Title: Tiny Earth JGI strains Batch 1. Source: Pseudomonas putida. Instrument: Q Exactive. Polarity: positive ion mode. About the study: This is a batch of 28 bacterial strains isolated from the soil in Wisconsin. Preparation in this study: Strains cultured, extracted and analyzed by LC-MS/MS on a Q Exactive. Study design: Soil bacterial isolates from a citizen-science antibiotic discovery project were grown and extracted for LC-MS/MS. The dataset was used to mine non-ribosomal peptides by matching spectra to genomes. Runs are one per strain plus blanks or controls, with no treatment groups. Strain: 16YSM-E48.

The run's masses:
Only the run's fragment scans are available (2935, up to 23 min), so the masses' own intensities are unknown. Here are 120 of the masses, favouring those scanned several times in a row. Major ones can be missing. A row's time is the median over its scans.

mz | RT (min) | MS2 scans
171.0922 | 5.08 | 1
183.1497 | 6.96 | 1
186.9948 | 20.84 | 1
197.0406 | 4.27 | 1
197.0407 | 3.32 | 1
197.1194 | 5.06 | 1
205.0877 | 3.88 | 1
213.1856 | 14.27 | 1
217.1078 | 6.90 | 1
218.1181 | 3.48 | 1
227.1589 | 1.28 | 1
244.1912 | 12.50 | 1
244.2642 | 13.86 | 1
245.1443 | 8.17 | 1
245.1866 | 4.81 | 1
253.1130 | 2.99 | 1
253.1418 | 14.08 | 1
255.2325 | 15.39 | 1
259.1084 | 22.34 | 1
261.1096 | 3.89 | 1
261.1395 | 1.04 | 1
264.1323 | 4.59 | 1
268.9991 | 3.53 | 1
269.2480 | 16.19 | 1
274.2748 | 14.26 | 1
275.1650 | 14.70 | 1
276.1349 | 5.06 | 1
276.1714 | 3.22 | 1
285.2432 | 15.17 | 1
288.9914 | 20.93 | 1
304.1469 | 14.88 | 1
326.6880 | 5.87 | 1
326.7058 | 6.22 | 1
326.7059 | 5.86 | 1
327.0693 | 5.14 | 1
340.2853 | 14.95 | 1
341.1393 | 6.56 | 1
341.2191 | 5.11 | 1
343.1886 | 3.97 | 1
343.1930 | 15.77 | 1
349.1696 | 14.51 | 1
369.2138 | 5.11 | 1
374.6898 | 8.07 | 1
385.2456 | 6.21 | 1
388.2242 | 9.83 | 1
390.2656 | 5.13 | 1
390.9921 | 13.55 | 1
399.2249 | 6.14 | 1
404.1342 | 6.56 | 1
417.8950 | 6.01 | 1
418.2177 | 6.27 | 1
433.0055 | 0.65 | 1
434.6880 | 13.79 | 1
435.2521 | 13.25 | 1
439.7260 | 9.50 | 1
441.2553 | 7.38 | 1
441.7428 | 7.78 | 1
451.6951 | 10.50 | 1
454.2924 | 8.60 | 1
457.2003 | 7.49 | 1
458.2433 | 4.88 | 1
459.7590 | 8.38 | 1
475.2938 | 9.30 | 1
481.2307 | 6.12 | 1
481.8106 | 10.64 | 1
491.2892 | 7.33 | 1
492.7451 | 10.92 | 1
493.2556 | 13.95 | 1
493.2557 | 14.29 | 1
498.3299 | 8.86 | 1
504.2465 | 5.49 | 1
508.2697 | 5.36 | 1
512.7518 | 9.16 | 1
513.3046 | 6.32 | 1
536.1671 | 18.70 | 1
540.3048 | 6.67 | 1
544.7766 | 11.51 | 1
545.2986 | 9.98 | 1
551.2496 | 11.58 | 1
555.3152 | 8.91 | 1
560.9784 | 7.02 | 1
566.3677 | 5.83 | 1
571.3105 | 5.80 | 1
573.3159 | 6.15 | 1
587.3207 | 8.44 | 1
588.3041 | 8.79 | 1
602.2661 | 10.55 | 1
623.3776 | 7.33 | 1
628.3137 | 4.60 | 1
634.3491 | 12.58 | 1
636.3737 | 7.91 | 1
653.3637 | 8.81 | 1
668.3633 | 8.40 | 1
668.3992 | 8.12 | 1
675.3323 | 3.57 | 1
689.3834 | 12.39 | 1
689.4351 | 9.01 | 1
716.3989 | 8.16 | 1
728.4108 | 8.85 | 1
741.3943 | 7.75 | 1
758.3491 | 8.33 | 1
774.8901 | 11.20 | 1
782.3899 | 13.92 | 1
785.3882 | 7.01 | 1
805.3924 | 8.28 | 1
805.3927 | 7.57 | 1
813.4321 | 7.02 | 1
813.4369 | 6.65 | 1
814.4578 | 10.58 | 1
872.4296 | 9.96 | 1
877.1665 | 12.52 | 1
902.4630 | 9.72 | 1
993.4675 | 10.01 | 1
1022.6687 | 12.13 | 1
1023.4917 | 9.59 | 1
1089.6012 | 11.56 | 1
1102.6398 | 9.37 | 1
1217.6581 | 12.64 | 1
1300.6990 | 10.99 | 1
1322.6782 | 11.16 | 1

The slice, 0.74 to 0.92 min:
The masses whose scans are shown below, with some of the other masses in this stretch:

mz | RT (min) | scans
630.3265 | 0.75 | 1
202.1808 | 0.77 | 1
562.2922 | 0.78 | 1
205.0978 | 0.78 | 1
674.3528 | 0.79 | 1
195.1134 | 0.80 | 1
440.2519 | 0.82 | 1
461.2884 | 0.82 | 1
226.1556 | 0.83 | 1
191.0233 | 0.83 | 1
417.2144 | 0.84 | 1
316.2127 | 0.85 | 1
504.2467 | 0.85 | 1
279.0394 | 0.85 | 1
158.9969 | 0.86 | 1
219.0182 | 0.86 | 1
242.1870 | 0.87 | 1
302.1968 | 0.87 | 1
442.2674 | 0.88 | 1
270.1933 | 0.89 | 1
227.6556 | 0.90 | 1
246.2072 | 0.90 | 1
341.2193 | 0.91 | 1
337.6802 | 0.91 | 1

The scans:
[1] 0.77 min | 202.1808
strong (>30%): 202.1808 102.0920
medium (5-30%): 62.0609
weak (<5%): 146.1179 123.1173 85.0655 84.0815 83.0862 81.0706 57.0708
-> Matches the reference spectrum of 4-Hydroxy-1-(2-hydroxyethyl)-2,2,6,6-tetramethylpiperidine. Formula C11H23NO2, ion [M+H]+, structure CC1(C)CC(O)CC(C)(C)N1CCO.
Annotated peaks: 202.1808 = C11H24NO2+ precursor; 146.1179 = C7H16NO2+; 123.1173 = C9H15+; 102.0920 = C5H12NO+; 85.0655 = C5H9O+; 84.0815 = C5H10N+ tetrahydropyridinium (piperidine type); 83.0862 = C6H11+; 81.0706 = C6H9+; 62.0609 = C2H8NO+

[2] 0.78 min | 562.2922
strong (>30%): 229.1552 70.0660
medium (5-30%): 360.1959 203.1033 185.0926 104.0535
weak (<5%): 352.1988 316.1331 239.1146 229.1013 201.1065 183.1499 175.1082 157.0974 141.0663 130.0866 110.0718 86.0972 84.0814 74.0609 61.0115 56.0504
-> Likely formula C24H43N5O8S ([M+H]+, ion C24H44N5O8S+).
Annotated peaks: 360.1959 = C16H30N3O4S+; 316.1331 = C13H22N3O4S+; 229.1552 = C11H21N2O3+; 203.1033 = C8H15N2O4+; 185.0926 = C8H13N2O3+; 175.1082 = C7H15N2O3+; 104.0535 = C4H10NS+; 70.0660 = C4H8N+; 56.0504 = C3H6N+
Possible structures for C24H43N5O8S [M+H]+ (probability): 0.07 CSCCC(NC(=O)C(NC(=O)C(N)C(C)O)C(C)O)C(=O)N1CCCC1C(=O)NC(CC(C)C)C(=O)O (in silico); 0.05 CCC(C)C(NC(=O)C1CCCN1C(=O)C(CCSC)NC(=O)C(NC(=O)C(N)C(C)O)C(C)O)C(=O)O (in silico); 0.88 something else

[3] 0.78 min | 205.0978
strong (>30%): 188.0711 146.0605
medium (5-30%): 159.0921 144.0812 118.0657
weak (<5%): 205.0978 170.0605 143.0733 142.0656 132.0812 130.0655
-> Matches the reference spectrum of Tryptophan. Formula C11H12N2O2, ion [M+H]+, structure NC(Cc1c[nH]c2ccccc12)C(=O)O. Could also be O=C(O)CNCc1c[nH]c2ccccc12.
Annotated peaks: 205.0978 = C11H13N2O2+ precursor; 188.0711 = C11H10NO2+; 170.0605 = C11H8NO+; 159.0921 = C10H11N2+; 146.0605 = C9H8NO+; 144.0812 = C10H10N+; 142.0656 = C10H8N+; 132.0812 = C9H10N+; 130.0655 = C9H8N+; 118.0657 = C8H8N+

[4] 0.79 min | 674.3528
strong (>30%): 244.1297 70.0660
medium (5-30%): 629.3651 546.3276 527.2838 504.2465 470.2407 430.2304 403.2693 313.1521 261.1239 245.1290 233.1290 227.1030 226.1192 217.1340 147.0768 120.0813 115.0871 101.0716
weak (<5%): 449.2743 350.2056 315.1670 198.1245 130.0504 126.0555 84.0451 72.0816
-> Tentatively CC(C)C(NC(=O)C(CO)NC(=O)C(CCC(N)=O)NC(=O)C1CCCN1C(=O)C1CCCN1C(=O)C(N)Cc1ccccc1)C(=O)O or a related isomer (C32H47N7O9, [M+H]+). Likely class: Polypeptides.
Annotated peaks: 527.2838 = C23H39N6O8+; 504.2465 = C24H34N5O7+; 449.2743 = C18H37N6O7+; 430.2304 = C18H32N5O7+; 313.1521 = C13H21N4O5+; 261.1239 = C14H17N2O3+; 245.1290 = C14H17N2O2+; 244.1297 = C10H18N3O4+; 233.1290 = C13H17N2O2+; 227.1030 = C10H15N2O4+; 226.1192 = C10H16N3O3+; 217.1340 = C13H17N2O+; 147.0768 = C5H11N2O3+; 120.0813 = C8H10N+; 115.0871 = C5H11N2O+; 101.0716 = C4H9N2O+; 70.0660 = C4H8N+
Possible structures for C32H47N7O9 [M+H]+ (probability): 0.13 CC(C)C(NC(=O)C(CO)NC(=O)C(CCC(N)=O)NC(=O)C1CCCN1C(=O)C1CCCN1C(=O)C(N)Cc1ccccc1)C(=O)O; 0.05 CC(N)C(=O)NC(C(=O)N1CCCC1C(=O)NC(Cc1ccc(O)cc1)C(=O)N1CCCC1C(=O)NC(CCC(N)=O)C(=O)O)C(C)C; 0.04 CC(C)C(NC(=O)C1CCCN1C(=O)C(N)Cc1ccccc1)C(=O)NC(CO)C(=O)N1CCCC1C(=O)NC(CCC(N)=O)C(=O)O (in silico); 0.78 something else

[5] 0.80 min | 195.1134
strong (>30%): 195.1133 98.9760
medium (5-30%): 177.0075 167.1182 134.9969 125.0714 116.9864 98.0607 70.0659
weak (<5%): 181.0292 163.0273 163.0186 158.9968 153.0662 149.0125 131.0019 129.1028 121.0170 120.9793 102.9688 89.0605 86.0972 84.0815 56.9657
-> Likely formula C10H14N2O2 ([M+H]+, ion C10H15N2O2+).

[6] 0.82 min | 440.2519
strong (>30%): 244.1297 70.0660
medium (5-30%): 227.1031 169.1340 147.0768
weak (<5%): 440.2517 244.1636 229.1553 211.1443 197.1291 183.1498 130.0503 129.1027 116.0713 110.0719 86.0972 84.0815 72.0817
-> Likely formula C20H33N5O6 ([M+H]+, ion C20H34N5O6+).
Annotated peaks: 440.2517 = C20H34N5O6+ precursor; 244.1297 = C10H18N3O4+; 227.1031 = C10H15N2O4+; 169.1340 = C9H17N2O+; 147.0768 = C5H11N2O3+; 130.0503 = C5H8NO3+; 84.0815 = C5H10N+; 70.0660 = C4H8N+
Possible structures for C20H33N5O6 [M+H]+ (probability): 0.22 CC(C)C(NC(=O)C1CCCN1)C(=O)N1CCCC1C(=O)NC(CCC(N)=O)C(=O)O (in silico); 0.78 something else

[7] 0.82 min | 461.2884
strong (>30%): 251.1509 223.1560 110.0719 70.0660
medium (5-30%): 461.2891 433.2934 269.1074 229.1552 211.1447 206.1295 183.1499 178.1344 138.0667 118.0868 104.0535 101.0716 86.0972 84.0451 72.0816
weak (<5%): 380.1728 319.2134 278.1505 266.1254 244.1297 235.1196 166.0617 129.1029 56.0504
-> Tentative composition C23H37N6O4+.
Annotated peaks: 461.2891 = C23H37N6O4+ precursor; 433.2934 = C22H37N6O3+; 266.1254 = C11H16N5O3+; 251.1509 = C12H19N4O2+; 229.1552 = C11H21N2O3+; 223.1560 = C11H19N4O+; 211.1447 = C11H19N2O2+; 206.1295 = C11H16N3O+; 183.1499 = C10H19N2O+; 178.1344 = C10H16N3+; 138.0667 = C6H8N3O+; 118.0868 = C5H12NO2+; 110.0719 = C5H8N3+; 101.0716 = C4H9N2O+; 86.0972 = C5H12N+; 84.0451 = C4H6NO+; 72.0816 = C4H10N+; 70.0660 = C4H8N+

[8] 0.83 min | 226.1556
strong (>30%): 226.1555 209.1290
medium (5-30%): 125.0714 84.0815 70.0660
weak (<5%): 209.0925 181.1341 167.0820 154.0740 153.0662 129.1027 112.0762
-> Composition C11H20N3O2+; not identified further. Likely class: Carboxylic acids and derivatives.
Annotated peaks: 226.1555 = C11H20N3O2+ precursor; 209.1290 = C11H17N2O2+; 181.1341 = C10H17N2O+; 125.0714 = C6H9N2O+; 84.0815 = C5H10N+; 70.0660 = C4H8N+

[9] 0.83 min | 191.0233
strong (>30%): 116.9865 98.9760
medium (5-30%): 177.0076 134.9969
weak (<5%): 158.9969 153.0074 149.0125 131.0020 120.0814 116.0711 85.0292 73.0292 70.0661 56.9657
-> Probably not a sample metabolite as such: calcium adduct ion, CaC5H11O5+.

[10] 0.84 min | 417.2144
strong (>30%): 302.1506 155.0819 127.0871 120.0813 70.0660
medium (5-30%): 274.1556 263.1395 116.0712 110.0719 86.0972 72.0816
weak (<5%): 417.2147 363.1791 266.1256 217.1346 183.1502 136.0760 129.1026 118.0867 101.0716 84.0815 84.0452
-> Likely formula C21H28N4O5 ([M+H]+, ion C21H29N4O5+). Likely class: Polypeptides.
Annotated peaks: 417.2147 = C21H29N4O5+ precursor; 302.1506 = C16H20N3O3+; 274.1556 = C15H20N3O2+; 263.1395 = C14H19N2O3+; 155.0819 = C7H11N2O2+; 129.1026 = C6H13N2O+; 127.0871 = C6H11N2O+; 120.0813 = C8H10N+; 116.0712 = C5H10NO2+; 110.0719 = C5H8N3+; 86.0972 = C5H12N+; 84.0452 = C4H6NO+; 72.0816 = C4H10N+; 70.0660 = C4H8N+
Possible structures for C21H28N4O5 [M+H]+ (probability): 0.21 NCC(=O)N1CCCC1C(=O)NC(Cc1ccccc1)C(=O)N1CCCC1C(=O)O (in silico); 0.79 something else

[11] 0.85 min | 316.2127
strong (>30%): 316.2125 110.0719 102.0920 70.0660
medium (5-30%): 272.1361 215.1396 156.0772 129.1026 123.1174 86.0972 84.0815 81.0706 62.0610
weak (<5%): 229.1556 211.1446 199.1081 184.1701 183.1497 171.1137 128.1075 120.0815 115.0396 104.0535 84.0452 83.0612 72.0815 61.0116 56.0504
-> Likely formula C16H29NO5 ([M+H]+, ion C16H30NO5+).
Annotated peaks: 316.2125 = C16H30NO5+ precursor; 123.1174 = C9H15+; 115.0396 = C5H7O3+; 102.0920 = C5H12NO+; 86.0972 = C5H12N+; 84.0815 = C5H10N+; 81.0706 = C6H9+; 70.0660 = C4H8N+; 62.0610 = C2H8NO+
Possible structures for C16H29NO5 [M+H]+ (probability): 0.07 COC(=O)CCC(=O)OCCN1C(C)(C)CC(O)CC1(C)C; 0.04 CC1(C)CC(OC(=O)CCCC(=O)O)CC(C)(C)N1CCO (in silico); 0.04 COC(=O)CCC(=O)OC1CC(C)(C)N(CCO)C(C)(C)C1 (in silico); 0.85 something else

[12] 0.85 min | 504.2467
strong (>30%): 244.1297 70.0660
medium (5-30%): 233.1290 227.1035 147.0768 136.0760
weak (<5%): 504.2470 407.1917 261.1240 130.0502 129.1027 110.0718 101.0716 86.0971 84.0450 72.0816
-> Likely formula C24H33N5O7 ([M+H]+, ion C24H34N5O7+).
Annotated peaks: 504.2470 = C24H34N5O7+ precursor; 261.1240 = C14H17N2O3+; 244.1297 = C10H18N3O4+; 233.1290 = C13H17N2O2+; 227.1035 = C10H15N2O4+; 147.0768 = C5H11N2O3+; 136.0760 = C8H10NO+; 130.0502 = C5H8NO3+; 70.0660 = C4H8N+
Possible structures for C24H33N5O7 [M+H]+ (probability): 0.23 NC(=O)CCC(NC(=O)C1CCCN1C(=O)C(Cc1ccc(O)cc1)NC(=O)C1CCCN1)C(=O)O (in silico); 0.77 something else

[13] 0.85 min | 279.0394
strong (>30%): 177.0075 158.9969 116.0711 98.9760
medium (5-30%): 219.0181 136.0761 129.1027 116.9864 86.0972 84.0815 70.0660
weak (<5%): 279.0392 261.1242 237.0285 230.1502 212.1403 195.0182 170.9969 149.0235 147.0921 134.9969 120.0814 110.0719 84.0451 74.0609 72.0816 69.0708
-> Mass differences fit C2H4O2 to 219.0181, C6H10O5 to 116.9864, C6H12O6 to 98.9760. By mass alone: 116.0711 C5H10NO2+, 84.0815 C5H10N+. No confident formula. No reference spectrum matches.

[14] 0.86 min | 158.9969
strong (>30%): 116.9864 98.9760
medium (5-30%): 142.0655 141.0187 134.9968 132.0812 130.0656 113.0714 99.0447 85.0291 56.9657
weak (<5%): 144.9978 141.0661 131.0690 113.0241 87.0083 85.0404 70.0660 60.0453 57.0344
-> Reads as inorganic or metal-containing ion.

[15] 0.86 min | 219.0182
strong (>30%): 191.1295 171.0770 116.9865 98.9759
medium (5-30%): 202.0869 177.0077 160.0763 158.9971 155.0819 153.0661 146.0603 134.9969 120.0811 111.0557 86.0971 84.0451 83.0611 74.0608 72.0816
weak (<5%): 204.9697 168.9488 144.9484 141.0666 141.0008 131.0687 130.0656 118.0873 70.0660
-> Reads as inorganic or metal-containing ion. A better scan would help confirm this.

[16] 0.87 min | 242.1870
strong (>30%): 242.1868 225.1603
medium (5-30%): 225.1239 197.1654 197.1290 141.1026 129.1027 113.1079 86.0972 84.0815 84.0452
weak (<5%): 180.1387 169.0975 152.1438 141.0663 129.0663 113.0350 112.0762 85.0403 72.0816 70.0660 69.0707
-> Composition C12H24N3O2+; not identified further.
Annotated peaks: 242.1868 = C12H24N3O2+ precursor; 225.1603 = C12H21N2O2+; 197.1654 = C11H21N2O+; 197.1290 = C10H17N2O2+; 169.0975 = C8H13N2O2+; 152.1438 = C10H18N+; 141.1026 = C7H13N2O+; 129.1027 = C6H13N2O+; 113.1079 = C6H13N2+; 112.0762 = C6H10NO+; 86.0972 = C5H12N+; 84.0815 = C5H10N+; 84.0452 = C4H6NO+
Possible structures for C12H23N3O2 [M+H]+ (probability): 0.13 3-(4-aminobutyl)-6-(2-methylpropyl)piperazine-2,5-dione, CC(C)CC1NC(=O)C(CCCCN)NC1=O; 0.04 3-(4-aminobutyl)-6-[(2S)-butan-2-yl]piperazine-2,5-dione, CCC(C)C1NC(=O)C(CCCCN)NC1=O (in silico); 0.83 something else

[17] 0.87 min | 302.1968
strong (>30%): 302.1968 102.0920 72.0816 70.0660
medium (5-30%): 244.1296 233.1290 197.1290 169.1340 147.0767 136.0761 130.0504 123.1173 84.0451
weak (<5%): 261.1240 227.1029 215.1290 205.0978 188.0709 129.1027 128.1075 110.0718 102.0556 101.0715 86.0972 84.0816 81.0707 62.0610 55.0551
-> Tentative composition C15H28NO5+.
Annotated peaks: 302.1968 = C15H28NO5+ precursor; 136.0761 = C8H10NO+; 130.0504 = C5H8NO3+; 123.1173 = C9H15+; 102.0920 = C5H12NO+; 84.0451 = C4H6NO+; 72.0816 = C4H10N+; 70.0660 = C4H8N+

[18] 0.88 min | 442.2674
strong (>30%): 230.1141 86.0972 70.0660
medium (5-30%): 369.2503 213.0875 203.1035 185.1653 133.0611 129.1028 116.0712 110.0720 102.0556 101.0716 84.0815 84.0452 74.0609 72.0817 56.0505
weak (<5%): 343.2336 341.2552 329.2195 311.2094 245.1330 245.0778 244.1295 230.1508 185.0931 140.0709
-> Likely formula C20H35N5O6 ([M+H]+, ion C20H36N5O6+).
Annotated peaks: 369.2503 = C18H33N4O4+; 230.1141 = C9H16N3O4+; 213.0875 = C9H13N2O4+; 203.1035 = C8H15N2O4+; 185.1653 = C10H21N2O+; 133.0611 = C4H9N2O3+; 129.1028 = C6H13N2O+; 116.0712 = C5H10NO2+; 110.0720 = C5H8N3+; 102.0556 = C4H8NO2+; 101.0716 = C4H9N2O+; 86.0972 = C5H12N+; 84.0815 = C5H10N+; 84.0452 = C4H6NO+; 74.0609 = C3H8NO+; 72.0817 = C4H10N+; 70.0660 = C4H8N+; 56.0505 = C3H6N+
Possible structures for C20H35N5O6 [M+H]+ (probability): 0.07 CC(C)CC(N)C(=O)NC(C(=O)N1CCCC1C(=O)NC(CC(N)=O)C(=O)O)C(C)C (in silico); 0.04 CCC(C)C(N)C(=O)NC(C(=O)N1CCCC1C(=O)NC(CC(N)=O)C(=O)O)C(C)C (in silico); 0.89 something else

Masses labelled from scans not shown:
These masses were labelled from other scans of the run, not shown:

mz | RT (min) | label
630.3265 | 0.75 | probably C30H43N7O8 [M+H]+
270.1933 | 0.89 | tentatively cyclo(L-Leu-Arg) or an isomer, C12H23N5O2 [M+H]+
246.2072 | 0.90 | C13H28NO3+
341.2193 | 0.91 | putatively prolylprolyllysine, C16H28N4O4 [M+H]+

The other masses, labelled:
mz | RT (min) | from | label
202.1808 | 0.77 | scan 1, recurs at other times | putatively 4-Hydroxy-1-(2-hydroxyethyl)-2,2,6,6-tetramethylpiperidine, C11H23NO2 [M+H]+, usually a lab contaminant (perhaps background, or a peak's tail)
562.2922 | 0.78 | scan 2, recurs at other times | probably C24H43N5O8S [M+H]+ (perhaps background, or a peak's tail)
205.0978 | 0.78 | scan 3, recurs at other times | putatively Tryptophan or an isomer, C11H12N2O2 [M+H]+ (perhaps background, or a peak's tail)
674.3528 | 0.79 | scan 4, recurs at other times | tentatively CC(C)C(NC(=O)C(CO)NC(=O)C(CCC(N)=O)NC(=O)C1CCCN1C(=O)C1CCCN1C(=O)C(N)Cc1ccccc1)C(=O)O or an isomer, C32H47N7O9 [M+H]+ (perhaps background, or a peak's tail)
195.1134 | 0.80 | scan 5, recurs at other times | probably C10H14N2O2 [M+H]+ (perhaps background, or a peak's tail)
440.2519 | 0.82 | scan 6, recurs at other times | probably C20H33N5O6 [M+H]+ (perhaps background, or a peak's tail)
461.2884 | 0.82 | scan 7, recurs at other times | tentatively C23H37N6O4+ (perhaps background, or a peak's tail)
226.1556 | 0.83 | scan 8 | C11H20N3O2+
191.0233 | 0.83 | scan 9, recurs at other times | probably a calcium adduct ion (perhaps background, or a peak's tail)
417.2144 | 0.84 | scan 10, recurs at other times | probably C21H28N4O5 [M+H]+ (perhaps background, or a peak's tail)
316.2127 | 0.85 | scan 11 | probably C16H29NO5 [M+H]+
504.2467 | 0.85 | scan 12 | probably C24H33N5O7 [M+H]+
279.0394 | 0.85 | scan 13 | unlabelled
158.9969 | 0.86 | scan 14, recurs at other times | probably an inorganic or metal-containing ion (perhaps background, or a peak's tail)
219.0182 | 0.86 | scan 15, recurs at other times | probably an inorganic or metal-containing ion (perhaps background, or a peak's tail)
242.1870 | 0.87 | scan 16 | C12H24N3O2+
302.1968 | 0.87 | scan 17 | tentatively C15H28NO5+
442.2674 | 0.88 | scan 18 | probably C20H35N5O6 [M+H]+
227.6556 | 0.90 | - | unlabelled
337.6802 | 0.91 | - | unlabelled